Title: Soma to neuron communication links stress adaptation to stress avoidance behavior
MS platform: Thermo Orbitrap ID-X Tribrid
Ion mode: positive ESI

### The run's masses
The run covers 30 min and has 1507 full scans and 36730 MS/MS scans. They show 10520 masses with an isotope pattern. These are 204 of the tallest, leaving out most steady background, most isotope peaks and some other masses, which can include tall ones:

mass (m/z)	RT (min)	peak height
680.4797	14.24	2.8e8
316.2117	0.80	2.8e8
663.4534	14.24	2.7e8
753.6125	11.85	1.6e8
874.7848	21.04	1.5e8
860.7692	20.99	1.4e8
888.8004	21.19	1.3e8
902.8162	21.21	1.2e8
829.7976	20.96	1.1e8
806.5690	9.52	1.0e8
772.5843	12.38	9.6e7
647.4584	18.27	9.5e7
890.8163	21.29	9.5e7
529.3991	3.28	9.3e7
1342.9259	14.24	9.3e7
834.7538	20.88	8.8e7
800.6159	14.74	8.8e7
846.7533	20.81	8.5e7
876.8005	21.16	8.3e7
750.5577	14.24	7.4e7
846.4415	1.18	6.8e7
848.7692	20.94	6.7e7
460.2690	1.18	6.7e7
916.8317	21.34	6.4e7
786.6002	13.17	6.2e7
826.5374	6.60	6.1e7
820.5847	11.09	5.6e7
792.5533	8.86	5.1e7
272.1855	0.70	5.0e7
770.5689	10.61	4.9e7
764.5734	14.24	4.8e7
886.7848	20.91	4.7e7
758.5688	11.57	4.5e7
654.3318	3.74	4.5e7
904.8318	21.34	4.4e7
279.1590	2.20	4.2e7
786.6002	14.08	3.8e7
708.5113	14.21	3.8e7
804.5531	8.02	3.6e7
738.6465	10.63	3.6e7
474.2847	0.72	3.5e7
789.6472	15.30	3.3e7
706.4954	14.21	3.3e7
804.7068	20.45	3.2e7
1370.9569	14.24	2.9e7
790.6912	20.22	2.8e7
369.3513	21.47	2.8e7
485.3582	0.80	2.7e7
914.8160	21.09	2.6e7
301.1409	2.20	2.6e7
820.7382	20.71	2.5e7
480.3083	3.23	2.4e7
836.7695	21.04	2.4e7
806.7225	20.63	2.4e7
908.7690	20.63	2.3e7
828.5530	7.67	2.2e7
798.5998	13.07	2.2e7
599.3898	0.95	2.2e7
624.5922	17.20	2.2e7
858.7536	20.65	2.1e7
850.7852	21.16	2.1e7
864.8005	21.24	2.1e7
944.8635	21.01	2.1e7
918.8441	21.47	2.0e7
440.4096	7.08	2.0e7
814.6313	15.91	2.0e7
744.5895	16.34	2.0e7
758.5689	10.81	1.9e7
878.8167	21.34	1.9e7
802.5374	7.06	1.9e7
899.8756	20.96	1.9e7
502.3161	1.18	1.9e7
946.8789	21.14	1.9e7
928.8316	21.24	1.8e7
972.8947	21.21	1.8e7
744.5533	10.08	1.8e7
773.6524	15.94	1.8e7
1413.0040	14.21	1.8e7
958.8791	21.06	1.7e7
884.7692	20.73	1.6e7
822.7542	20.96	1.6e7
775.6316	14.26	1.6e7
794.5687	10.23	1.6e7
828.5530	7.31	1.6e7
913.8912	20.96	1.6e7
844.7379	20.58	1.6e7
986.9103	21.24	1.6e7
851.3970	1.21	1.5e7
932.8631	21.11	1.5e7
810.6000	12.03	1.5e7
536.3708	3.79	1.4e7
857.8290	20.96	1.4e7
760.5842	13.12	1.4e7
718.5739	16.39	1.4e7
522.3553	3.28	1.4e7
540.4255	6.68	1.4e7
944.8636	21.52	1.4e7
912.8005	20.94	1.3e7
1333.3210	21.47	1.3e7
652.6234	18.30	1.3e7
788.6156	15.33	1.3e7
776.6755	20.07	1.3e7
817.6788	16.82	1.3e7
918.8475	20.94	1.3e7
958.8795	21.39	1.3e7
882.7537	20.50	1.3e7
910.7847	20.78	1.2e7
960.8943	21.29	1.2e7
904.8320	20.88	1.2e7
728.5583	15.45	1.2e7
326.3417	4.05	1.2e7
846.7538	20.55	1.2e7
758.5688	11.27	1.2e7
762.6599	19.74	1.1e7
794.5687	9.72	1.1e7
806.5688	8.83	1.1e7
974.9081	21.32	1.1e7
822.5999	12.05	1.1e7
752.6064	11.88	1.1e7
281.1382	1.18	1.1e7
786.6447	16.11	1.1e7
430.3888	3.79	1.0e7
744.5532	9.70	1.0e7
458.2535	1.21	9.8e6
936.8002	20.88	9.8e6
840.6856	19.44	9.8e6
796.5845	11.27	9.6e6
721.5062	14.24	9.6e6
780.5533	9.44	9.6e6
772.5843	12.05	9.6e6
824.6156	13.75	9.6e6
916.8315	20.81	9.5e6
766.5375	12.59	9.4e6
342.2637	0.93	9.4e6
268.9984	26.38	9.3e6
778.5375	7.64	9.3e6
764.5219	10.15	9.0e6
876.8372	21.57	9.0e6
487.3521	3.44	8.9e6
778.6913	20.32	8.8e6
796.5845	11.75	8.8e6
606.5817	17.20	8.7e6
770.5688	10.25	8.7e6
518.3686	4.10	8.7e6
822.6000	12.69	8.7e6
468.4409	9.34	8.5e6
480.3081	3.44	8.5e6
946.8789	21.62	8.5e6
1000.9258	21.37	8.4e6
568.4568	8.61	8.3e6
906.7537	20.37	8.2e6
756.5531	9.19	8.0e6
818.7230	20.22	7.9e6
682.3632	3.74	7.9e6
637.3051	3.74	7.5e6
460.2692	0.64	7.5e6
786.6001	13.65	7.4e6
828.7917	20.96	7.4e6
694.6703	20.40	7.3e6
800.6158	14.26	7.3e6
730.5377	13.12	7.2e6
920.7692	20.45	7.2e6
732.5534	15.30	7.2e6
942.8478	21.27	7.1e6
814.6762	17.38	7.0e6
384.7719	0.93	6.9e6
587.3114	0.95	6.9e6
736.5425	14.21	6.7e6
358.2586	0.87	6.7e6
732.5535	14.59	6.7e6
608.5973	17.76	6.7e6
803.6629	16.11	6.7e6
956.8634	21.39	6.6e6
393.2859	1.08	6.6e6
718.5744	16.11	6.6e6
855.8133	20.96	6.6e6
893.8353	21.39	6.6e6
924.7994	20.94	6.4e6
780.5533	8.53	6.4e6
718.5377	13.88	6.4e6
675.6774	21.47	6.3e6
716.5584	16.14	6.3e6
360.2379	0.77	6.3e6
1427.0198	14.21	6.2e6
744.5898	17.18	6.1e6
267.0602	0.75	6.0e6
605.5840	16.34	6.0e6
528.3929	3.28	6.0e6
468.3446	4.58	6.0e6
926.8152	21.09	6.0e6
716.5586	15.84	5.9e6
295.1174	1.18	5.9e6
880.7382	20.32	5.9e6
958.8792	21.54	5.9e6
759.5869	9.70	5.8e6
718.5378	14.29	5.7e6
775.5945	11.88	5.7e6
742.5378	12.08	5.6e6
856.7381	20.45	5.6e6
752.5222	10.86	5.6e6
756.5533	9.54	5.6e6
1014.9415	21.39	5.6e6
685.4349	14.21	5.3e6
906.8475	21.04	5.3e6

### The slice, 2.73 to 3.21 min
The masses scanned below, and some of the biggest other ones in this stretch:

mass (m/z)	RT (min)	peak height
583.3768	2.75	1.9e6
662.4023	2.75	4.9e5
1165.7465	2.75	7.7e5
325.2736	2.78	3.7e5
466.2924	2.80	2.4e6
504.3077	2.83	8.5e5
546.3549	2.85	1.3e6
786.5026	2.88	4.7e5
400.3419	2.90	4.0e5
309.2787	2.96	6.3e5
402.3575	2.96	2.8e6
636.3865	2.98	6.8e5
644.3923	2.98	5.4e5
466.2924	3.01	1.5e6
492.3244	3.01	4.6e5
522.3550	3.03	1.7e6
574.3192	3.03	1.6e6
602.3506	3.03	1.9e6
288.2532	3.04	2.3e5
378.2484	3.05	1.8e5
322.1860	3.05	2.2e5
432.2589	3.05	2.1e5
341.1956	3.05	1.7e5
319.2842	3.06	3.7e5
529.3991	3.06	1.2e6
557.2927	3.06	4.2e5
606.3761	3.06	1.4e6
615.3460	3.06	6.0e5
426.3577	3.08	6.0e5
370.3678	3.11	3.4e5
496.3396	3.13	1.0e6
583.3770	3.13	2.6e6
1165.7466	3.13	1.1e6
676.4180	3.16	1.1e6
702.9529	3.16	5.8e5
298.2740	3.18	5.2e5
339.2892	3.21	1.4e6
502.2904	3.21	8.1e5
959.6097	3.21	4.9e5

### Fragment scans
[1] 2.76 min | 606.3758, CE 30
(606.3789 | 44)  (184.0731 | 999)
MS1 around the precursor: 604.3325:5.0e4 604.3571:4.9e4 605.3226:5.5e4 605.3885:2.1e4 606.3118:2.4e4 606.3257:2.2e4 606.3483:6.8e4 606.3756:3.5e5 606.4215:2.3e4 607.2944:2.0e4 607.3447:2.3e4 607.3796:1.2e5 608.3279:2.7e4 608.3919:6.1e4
Tentatively the lipid PC 22:2;O (C30H56NO9P, [M+H]+).
Peaks: 184.0731: C5H15NO4P+; 606.3789: C30H57NO9P+ (precursor)

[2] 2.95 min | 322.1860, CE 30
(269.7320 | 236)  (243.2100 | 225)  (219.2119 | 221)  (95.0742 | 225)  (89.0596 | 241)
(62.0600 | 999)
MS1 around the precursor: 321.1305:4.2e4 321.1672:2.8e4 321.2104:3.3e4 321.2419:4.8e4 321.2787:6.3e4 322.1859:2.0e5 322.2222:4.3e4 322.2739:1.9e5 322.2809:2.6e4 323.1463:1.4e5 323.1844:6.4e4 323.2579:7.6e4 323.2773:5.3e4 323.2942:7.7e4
Best ion formula, uncertain: C14H28NO7+. This scan alone may not settle the call. The spectrum may be mixed.
Peaks: 62.0600: C2H8NO+; 89.0596: C4H9O2+
Structure candidates for C14H24O7 [M+NH4]+, most likely first: OCC(COCC1CO1)(COCC1CO1)COCC1CO1, p=11%; something else, p=89%

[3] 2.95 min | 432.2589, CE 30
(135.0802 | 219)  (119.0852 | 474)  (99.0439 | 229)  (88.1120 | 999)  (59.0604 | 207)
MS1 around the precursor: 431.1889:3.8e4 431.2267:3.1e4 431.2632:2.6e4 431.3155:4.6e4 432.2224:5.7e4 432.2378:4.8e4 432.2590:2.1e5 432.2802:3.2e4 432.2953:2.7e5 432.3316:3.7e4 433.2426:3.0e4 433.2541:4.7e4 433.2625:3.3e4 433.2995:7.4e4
Fragments with one fitting formula: 135.0802 C9H11O+, 119.0852 C9H11+, 99.0439 C5H7O2+, 88.1120 C5H14N+, 59.0604 C2H7N2+. The spectrum may be mixed.

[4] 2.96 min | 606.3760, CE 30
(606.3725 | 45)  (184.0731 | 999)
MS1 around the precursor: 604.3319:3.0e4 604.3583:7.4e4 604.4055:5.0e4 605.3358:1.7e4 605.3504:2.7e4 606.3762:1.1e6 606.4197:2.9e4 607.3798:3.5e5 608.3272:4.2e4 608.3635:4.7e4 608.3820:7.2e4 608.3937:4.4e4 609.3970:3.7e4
Tentatively the lipid PC 22:2;O (C30H56NO9P, [M+H]+).
Peaks: 184.0731: C5H15NO4P+; 606.3725: C30H57NO9P+ (precursor)

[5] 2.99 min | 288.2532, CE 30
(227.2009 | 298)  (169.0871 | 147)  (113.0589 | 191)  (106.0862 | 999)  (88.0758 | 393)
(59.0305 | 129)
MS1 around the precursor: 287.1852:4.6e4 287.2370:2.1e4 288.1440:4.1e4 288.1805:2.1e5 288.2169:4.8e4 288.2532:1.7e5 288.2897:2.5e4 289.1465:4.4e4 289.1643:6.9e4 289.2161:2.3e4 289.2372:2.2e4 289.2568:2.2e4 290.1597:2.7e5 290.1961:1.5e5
Lauryl diethanolamide, CCCCCCCCCCCC(=O)N(CCO)CCO or a close isomer (C16H33NO3, [M+H]+). Likely class: Fatty Acyls.
Peaks: 88.0758: C4H10NO+; 106.0862: C4H12NO2+; 113.0589: C6H9O2+; 227.2009: C14H27O2+ (loss of C2H7NO)
Structure candidates for C16H33NO3 [M+H]+, most likely first: Lauryl diethanolamide, CCCCCCCCCCCC(=O)N(CCO)CCO, p=16%; something else, p=84%

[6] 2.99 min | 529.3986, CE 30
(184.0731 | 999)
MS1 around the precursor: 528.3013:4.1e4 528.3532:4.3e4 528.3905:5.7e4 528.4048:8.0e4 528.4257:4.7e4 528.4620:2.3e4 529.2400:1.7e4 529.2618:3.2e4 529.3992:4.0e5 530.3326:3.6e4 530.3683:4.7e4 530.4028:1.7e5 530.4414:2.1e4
Formula candidates: C32H53N2O4+ 0.12.

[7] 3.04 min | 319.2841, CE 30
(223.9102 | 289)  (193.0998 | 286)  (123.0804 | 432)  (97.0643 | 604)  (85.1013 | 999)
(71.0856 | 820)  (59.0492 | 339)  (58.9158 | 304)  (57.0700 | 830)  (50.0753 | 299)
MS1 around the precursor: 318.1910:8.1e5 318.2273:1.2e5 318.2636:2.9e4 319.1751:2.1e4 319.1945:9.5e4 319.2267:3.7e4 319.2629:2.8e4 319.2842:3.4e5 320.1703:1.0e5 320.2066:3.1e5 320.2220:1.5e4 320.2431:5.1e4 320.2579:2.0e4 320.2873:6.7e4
The ion is C18H39O4+.
Peaks: 57.0700: C4H9+; 59.0492: C3H7O+; 71.0856: C5H11+; 85.1013: C6H13+; 97.0643: C6H9O+; 123.0804: C8H11O+

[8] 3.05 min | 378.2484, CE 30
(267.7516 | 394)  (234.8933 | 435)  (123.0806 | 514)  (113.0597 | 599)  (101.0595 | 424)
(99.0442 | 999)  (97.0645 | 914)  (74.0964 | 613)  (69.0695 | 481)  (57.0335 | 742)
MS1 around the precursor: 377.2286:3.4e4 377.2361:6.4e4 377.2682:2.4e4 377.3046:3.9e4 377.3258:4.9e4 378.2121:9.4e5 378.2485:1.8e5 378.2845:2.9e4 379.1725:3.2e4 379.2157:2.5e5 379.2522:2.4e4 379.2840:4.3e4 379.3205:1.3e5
The ion is C18H36NO7+.
Peaks: 57.0335: C3H5O+; 69.0695: C5H9+; 74.0964: C4H12N+; 97.0645: C6H9O+; 99.0442: C5H7O2+; 101.0595: C5H9O2+; 113.0597: C6H9O2+; 123.0806: C8H11O+

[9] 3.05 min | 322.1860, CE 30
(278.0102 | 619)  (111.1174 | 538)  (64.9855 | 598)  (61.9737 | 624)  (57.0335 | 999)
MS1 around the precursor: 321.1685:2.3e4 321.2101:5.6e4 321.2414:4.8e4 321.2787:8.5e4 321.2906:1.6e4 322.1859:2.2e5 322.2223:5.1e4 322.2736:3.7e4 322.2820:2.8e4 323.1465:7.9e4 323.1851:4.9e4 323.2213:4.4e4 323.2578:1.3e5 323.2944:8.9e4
Best ion formula, uncertain: C14H28NO7+. This scan alone may not settle the call.

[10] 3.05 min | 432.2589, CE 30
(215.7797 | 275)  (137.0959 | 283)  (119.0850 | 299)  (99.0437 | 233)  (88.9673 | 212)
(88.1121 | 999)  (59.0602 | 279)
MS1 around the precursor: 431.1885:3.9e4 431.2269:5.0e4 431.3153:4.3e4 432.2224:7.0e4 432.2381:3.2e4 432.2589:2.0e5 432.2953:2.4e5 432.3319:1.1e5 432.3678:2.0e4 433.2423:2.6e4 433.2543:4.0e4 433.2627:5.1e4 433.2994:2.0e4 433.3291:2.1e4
Fragments with one fitting formula: 137.0959 C9H13O+, 119.0850 C9H11+, 99.0437 C5H7O2+, 88.1121 C5H14N+, 59.0602 C2H7N2+. The spectrum may be mixed.

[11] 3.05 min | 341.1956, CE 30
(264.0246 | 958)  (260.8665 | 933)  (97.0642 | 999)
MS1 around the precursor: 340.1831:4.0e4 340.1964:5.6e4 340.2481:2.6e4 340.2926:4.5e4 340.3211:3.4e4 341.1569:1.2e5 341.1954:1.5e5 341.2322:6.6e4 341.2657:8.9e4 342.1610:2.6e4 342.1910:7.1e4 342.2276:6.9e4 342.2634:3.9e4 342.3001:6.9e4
Best ion formula, uncertain: C18H29O6+. This scan alone may not settle the call. The spectrum may be mixed.

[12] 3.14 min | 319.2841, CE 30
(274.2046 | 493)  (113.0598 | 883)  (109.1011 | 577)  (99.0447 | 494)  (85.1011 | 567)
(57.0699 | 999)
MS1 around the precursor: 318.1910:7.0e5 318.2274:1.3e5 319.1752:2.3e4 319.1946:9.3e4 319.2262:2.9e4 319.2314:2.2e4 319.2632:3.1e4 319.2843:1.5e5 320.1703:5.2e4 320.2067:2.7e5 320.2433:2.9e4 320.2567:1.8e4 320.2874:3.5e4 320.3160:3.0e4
Best ion formula, uncertain: C18H39O4+. The spectrum may be mixed.
Peaks: 57.0699: C4H9+; 85.1011: C6H13+; 99.0447: C5H7O2+; 109.1011: C8H13+; 113.0598: C6H9O2+

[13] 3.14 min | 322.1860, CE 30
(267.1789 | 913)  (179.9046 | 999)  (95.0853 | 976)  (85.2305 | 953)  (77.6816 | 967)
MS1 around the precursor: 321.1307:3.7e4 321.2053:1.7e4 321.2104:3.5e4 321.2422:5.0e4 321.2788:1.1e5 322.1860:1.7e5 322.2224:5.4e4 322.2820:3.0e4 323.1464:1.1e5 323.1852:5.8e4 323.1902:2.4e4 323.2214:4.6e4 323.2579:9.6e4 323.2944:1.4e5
Best ion formula, uncertain: C14H28NO7+. This scan alone may not settle the call. Much of the strong signal is not assigned to this ion.

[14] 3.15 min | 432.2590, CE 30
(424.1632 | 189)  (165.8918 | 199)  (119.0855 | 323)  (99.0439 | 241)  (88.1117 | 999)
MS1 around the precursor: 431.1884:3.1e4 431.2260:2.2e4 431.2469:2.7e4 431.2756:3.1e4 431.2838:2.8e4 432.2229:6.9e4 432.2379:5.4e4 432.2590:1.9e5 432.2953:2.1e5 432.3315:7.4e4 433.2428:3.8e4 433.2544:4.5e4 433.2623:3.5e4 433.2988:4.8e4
Fragments with one fitting formula: 119.0855 C9H11+, 99.0439 C5H7O2+, 88.1117 C5H14N+. The spectrum may be mixed.

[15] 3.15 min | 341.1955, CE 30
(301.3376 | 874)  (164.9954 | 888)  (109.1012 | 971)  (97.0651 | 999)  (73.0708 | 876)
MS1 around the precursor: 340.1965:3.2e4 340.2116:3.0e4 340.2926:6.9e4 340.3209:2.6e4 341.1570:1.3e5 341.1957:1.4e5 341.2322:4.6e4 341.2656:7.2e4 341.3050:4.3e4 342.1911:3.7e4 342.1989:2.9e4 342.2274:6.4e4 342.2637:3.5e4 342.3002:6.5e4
Best ion formula, uncertain: C18H29O6+. This scan alone may not settle the call. The spectrum may be mixed.

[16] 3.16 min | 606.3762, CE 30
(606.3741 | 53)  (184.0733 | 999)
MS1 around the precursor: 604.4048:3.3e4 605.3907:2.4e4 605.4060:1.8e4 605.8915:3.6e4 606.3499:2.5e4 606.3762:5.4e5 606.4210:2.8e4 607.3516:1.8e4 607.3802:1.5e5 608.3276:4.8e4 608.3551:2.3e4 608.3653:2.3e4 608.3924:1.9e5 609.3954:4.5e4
Tentatively the lipid PC 22:2;O (C30H56NO9P, [M+H]+).
Peaks: 184.0733: C5H15NO4P+; 606.3741: C30H57NO9P+ (precursor)

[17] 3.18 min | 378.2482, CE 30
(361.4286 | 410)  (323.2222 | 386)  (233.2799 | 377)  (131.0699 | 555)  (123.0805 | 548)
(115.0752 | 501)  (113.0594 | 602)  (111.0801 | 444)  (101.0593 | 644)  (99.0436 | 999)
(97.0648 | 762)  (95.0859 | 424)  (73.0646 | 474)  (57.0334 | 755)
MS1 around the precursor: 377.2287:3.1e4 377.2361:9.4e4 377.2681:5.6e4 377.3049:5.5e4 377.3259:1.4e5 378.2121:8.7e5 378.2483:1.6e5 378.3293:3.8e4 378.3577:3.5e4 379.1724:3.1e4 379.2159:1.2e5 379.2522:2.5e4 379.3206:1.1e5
Likely formula C18H32O7 ([M+NH4]+, ion C18H36NO7+). The spectrum may be mixed.
Peaks: 57.0334: C3H5O+; 73.0646: C4H9O+; 95.0859: C7H11+; 97.0648: C6H9O+; 99.0436: C5H7O2+; 101.0593: C5H9O2+; 111.0801: C7H11O+; 113.0594: C6H9O2+; 115.0752: C6H11O2+; 123.0805: C8H11O+; 131.0699: C6H11O3+

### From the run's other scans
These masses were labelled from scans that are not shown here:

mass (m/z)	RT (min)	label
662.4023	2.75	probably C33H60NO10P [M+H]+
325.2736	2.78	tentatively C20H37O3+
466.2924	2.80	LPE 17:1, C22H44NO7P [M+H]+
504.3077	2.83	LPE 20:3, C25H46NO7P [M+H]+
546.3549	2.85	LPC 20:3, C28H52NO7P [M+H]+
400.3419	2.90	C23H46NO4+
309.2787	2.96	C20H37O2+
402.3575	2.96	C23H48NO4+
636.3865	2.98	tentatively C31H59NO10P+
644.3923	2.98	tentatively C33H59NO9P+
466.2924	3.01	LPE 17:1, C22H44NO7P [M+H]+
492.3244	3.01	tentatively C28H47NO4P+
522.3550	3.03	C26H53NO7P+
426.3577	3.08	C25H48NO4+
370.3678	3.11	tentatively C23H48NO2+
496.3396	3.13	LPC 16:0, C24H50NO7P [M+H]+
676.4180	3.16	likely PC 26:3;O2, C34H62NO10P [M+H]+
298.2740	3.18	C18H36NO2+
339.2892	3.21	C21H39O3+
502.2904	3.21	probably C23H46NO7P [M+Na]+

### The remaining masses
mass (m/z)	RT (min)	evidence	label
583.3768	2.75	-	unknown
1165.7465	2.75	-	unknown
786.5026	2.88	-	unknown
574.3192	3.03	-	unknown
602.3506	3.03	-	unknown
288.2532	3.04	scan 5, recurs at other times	Lauryl diethanolamide or an isomer, C16H33NO3 [M+H]+, usually a lab contaminant (perhaps background, or a peak's tail)
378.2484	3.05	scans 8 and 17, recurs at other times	probably C18H32O7 [M+NH4]+ (the spectrum may be mixed) (perhaps background, or a peak's tail)
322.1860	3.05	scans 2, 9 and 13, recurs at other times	tentatively C14H28NO7+ (the spectrum may be mixed) (perhaps background, or a peak's tail)
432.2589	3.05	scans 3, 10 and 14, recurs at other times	unknown (perhaps background, or a peak's tail)
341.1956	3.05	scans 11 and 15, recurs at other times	tentatively C18H29O6+ (the spectrum may be mixed) (perhaps background, or a peak's tail)
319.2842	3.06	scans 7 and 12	C18H39O4+
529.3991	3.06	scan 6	unknown
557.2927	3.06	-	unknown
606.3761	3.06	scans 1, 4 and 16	tentatively PC 22:2;O, C30H56NO9P [M+H]+
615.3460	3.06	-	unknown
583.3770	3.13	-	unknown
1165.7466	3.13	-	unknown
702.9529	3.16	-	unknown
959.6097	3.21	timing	probably [2M+H]+ of the molecule that gives 502.2904 (C23H46NO7P)

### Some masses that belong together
- At 3.21 min, 2 masses probably come from one molecule, C23H46NO7P: 502.2904 [M+Na]+ and 959.6097 [2M+H]+.